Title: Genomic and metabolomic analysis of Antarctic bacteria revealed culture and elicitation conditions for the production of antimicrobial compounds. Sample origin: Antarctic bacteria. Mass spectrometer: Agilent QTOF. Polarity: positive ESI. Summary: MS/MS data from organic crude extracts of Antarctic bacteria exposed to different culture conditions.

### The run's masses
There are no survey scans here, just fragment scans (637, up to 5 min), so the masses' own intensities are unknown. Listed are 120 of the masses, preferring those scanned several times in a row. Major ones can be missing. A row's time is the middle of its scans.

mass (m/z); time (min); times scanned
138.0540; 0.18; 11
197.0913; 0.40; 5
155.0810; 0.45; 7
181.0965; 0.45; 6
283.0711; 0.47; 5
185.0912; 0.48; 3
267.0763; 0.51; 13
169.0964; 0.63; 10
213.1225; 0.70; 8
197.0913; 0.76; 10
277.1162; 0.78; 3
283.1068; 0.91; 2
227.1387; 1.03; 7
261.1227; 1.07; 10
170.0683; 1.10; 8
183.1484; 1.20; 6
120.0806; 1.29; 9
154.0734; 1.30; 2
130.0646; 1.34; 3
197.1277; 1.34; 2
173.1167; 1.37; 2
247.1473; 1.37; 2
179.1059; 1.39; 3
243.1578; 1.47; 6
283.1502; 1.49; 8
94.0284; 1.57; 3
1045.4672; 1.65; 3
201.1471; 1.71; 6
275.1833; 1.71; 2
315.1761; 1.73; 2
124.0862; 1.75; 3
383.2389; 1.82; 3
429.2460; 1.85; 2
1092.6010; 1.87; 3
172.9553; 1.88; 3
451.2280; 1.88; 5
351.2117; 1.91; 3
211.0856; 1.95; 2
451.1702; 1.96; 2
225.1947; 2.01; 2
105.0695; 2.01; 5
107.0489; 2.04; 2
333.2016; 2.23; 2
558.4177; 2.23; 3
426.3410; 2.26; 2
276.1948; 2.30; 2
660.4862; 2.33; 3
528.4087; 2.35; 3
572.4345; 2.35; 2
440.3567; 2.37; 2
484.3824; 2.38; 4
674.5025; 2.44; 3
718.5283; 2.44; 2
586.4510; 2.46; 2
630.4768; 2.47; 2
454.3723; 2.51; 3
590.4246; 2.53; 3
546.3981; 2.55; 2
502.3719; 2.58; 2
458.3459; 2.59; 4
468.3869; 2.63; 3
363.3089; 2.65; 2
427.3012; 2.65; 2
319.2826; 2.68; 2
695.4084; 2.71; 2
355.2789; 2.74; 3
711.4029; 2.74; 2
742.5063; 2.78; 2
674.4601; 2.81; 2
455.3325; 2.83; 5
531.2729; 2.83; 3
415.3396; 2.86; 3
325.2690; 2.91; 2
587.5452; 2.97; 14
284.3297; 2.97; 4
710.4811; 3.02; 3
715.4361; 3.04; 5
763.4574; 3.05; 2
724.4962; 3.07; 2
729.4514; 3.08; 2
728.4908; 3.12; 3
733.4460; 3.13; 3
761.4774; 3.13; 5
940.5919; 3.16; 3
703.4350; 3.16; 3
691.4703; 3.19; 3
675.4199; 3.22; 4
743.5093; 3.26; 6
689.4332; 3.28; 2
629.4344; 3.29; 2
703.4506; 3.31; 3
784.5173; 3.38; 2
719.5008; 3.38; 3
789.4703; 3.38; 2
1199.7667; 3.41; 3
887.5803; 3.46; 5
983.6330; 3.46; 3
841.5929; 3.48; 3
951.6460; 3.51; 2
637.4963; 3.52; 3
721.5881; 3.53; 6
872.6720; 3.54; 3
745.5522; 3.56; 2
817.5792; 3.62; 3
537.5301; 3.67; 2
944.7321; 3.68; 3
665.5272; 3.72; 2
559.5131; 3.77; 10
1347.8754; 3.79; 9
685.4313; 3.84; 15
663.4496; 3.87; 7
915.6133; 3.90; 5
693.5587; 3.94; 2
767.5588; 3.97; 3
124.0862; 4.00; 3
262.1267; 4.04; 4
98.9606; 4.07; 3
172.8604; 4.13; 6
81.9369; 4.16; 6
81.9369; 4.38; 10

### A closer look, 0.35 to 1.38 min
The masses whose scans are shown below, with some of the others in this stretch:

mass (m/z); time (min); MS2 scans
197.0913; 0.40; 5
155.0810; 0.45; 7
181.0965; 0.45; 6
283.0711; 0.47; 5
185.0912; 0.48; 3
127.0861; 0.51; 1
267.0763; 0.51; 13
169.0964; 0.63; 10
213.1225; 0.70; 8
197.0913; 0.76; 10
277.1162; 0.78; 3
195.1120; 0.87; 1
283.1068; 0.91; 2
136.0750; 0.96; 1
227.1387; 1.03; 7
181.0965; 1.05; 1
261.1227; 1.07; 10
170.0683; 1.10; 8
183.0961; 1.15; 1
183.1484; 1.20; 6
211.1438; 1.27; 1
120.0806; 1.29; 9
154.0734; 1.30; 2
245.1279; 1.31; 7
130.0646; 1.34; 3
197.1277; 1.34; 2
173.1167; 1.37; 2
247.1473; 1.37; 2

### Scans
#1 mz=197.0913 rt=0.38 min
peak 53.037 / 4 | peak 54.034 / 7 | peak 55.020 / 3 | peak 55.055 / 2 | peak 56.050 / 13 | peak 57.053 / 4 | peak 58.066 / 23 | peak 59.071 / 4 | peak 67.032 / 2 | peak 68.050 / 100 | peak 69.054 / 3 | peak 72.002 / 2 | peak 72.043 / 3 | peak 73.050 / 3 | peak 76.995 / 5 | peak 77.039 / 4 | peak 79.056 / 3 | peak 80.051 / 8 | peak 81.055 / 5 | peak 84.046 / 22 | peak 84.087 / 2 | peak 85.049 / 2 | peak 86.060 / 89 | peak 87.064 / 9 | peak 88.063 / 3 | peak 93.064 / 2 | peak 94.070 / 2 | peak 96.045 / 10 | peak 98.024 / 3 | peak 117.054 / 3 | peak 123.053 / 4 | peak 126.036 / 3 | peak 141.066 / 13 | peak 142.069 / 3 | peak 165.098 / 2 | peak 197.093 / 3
Losses from the precursor: C5H7NO3 to 68.050. C9H13N2O3+; most likely C9H12N2O3 as [M+H]+. No structure assigned. Estimated probability 0.88.
Chance of each structure for C9H12N2O3 [M+H]+:
C=CCN1C(=O)N2CCCC2(O)C1=O: 4%
C=CCN1C(=O)C2CC(O)CN2C1=O (in silico): 3%
C=CC1NC(=O)C2CC(O)CN2C1=O (in silico): 3%
O=C1C2CC(O)CN2C(=O)N1C1CC1 (in silico): 3%
other: 87%

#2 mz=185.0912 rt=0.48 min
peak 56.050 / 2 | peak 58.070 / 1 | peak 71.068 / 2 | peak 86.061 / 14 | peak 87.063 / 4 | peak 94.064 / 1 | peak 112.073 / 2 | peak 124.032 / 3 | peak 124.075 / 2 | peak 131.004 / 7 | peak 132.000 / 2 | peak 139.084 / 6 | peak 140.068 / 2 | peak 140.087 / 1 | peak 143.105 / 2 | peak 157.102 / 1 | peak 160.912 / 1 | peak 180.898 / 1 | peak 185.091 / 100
Losses from the precursor: C5H7NO3 to 56.050. C8H13N2O3+; most likely C8H12N2O3 as [M+H]+. No structure assigned.

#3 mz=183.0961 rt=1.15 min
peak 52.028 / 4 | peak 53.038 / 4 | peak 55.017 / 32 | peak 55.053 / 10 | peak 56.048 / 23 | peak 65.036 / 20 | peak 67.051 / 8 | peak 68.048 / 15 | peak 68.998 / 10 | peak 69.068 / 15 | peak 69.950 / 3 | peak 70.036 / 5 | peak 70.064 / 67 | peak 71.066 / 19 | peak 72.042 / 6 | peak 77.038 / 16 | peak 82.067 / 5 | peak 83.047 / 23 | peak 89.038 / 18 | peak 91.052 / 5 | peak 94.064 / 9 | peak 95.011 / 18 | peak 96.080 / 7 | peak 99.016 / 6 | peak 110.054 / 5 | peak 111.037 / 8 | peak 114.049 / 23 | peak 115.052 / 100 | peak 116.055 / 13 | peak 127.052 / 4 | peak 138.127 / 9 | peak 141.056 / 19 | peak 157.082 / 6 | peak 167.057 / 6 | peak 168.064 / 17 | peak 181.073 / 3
Low-mass fragments fit 69.068 C5H9+, 55.053 C4H7+. No confident formula. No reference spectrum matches.

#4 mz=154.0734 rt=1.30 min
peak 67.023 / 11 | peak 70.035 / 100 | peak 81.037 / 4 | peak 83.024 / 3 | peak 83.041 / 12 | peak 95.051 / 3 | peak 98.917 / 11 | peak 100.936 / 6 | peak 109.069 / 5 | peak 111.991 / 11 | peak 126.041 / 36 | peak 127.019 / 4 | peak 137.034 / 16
Best ion formula, uncertain: C5H8N5O+. This scan alone may not settle the call.

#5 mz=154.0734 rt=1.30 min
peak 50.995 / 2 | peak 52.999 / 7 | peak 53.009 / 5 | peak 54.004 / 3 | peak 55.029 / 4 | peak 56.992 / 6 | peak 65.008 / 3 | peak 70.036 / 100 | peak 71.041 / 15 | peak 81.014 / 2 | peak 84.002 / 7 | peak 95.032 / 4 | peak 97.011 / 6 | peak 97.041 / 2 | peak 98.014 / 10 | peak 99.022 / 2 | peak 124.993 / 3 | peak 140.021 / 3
Best ion formula, uncertain: C5H8N5O+. This scan alone may not settle the call. Some main peaks are unassigned, so the spectrum may be mixed.

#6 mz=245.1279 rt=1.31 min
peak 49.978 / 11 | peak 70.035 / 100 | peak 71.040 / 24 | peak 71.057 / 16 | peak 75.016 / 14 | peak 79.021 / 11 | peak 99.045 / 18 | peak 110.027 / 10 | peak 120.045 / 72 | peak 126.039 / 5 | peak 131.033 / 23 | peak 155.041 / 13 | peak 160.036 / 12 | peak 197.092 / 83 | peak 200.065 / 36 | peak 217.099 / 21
Losses from the precursor: C2H4 to 217.099. Best ion formula, uncertain: C14H17N2O2+. This scan alone may not settle the call.

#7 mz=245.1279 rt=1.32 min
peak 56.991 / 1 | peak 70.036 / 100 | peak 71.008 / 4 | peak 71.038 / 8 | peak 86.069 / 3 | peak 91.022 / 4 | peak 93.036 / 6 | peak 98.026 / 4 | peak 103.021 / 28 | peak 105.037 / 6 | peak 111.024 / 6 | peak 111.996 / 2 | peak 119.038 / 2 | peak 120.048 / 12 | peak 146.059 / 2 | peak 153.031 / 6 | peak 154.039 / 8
Best ion formula, uncertain: C14H17N2O2+. This scan alone may not settle the call. Some main peaks are unassigned, so the spectrum may be mixed.

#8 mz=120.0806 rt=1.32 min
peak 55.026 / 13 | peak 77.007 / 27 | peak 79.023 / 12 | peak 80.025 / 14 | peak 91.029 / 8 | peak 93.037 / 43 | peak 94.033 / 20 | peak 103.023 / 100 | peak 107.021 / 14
Best ion formula, uncertain: C8H10N+. Some main peaks are unassigned, so the spectrum may be mixed.

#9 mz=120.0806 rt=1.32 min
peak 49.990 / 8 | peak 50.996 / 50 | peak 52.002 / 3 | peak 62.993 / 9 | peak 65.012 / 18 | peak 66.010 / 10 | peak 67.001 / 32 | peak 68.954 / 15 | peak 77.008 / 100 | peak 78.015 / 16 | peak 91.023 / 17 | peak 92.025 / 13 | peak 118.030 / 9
Best ion formula, uncertain: C8H10N+. This scan alone may not settle the call. Some main peaks are unassigned, so the spectrum may be mixed.

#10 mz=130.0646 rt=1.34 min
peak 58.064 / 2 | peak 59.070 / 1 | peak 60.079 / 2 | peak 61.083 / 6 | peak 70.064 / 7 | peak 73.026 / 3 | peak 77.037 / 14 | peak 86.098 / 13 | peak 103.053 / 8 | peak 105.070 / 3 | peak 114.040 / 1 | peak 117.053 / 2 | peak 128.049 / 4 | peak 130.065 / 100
Losses from the precursor: HCN to 103.053. The ion is C9H8N+.

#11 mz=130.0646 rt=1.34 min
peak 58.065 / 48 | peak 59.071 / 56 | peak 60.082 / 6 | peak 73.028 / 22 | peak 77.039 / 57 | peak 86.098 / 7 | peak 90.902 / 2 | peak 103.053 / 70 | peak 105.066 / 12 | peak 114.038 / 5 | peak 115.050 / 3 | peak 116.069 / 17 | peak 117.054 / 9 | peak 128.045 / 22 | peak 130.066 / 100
Losses from the precursor: HCN to 103.053. The ion is C9H8N+. This scan alone may not settle the call.

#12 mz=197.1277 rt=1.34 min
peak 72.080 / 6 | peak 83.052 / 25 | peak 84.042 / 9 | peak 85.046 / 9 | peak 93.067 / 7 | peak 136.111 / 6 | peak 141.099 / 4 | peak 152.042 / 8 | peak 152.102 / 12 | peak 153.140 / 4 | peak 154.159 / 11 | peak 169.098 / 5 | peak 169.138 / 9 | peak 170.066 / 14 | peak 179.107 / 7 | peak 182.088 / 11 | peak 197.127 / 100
Losses from the precursor: C2H4 to 169.098. Best ion formula, uncertain: C10H17N2O2+. This scan alone may not settle the call.

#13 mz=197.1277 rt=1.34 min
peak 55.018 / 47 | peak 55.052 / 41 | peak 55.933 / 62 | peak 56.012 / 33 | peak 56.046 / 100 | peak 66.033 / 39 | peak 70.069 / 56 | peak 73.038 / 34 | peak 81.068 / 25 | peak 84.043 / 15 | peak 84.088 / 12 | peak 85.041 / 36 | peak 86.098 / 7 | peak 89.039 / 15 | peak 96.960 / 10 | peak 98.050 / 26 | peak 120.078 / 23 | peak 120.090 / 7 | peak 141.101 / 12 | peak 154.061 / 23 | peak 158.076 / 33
Best ion formula, uncertain: C10H17N2O2+. This scan alone may not settle the call. Some main peaks are unassigned, so the spectrum may be mixed.

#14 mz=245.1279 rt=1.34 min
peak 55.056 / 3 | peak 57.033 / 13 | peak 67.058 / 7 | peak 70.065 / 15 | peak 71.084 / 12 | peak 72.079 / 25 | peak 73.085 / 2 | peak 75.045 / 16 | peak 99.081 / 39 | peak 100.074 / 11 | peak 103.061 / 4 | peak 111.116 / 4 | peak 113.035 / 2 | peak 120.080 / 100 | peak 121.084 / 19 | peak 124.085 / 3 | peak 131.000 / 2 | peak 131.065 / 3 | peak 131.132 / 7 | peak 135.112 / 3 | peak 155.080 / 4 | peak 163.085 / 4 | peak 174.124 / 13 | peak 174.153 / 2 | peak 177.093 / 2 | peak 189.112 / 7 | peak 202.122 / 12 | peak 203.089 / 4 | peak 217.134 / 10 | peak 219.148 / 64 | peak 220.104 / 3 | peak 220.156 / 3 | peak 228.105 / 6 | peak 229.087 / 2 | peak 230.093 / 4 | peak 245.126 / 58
Losses from the precursor: CO to 217.134, HNCO to 202.122. C14H17N2O2+; most likely C14H16N2O2 as [M+H]+. No structure assigned. Estimated probability 0.89.

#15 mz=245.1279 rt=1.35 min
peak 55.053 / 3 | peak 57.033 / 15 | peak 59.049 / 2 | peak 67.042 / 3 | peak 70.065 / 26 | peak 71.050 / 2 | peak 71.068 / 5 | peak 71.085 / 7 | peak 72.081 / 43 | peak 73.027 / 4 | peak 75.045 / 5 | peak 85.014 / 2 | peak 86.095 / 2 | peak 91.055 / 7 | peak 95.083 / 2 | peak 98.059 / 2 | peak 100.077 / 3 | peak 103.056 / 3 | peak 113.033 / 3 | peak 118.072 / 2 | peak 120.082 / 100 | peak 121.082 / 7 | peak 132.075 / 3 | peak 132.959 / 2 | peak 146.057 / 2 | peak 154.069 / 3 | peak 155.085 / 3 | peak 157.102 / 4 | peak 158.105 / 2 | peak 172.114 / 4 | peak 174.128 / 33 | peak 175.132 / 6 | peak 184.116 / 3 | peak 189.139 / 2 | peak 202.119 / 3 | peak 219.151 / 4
C14H17N2O2+; most likely C14H16N2O2 as [M+H]+. No structure assigned. Estimated probability 0.83. Likely class: Carboxylic acids and derivatives.
Chance of each structure:
3-benzylidene-6-propan-2-ylpiperazine-2,5-dione, CC(C)C1NC(=O)C(=Cc2ccccc2)NC1=O as [M+H]+: 10%
CC(C)C1NC(=O)C(O)(Cc2ccccc2)NC1=O as [M+H-H2O]+ (in silico): 4%
other: 86%

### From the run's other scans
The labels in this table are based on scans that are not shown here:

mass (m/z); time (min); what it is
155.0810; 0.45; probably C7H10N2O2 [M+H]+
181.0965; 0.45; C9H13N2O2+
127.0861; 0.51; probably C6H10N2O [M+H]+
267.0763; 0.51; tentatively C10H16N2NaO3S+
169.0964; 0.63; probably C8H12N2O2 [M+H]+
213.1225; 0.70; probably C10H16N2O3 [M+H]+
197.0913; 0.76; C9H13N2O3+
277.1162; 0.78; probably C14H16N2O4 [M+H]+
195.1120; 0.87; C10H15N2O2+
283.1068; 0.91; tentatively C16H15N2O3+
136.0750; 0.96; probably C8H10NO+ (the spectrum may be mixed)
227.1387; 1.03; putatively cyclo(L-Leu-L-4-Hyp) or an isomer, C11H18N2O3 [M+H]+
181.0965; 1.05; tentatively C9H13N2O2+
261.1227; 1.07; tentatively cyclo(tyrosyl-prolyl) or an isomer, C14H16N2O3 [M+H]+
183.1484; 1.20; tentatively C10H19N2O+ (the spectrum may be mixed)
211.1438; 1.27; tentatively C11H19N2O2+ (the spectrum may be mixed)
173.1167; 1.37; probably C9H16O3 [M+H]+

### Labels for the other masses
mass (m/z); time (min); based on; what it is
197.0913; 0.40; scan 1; probably C9H12N2O3 [M+H]+
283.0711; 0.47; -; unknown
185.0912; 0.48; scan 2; probably C8H12N2O3 [M+H]+
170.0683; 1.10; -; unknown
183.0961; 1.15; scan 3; unknown
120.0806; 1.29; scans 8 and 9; tentatively C8H10N+ (the spectrum may be mixed)
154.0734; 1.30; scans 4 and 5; tentatively C5H8N5O+
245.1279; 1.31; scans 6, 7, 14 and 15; probably C14H16N2O2 [M+H]+
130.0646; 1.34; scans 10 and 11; probably C9H8N+
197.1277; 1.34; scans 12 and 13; tentatively C10H17N2O2+
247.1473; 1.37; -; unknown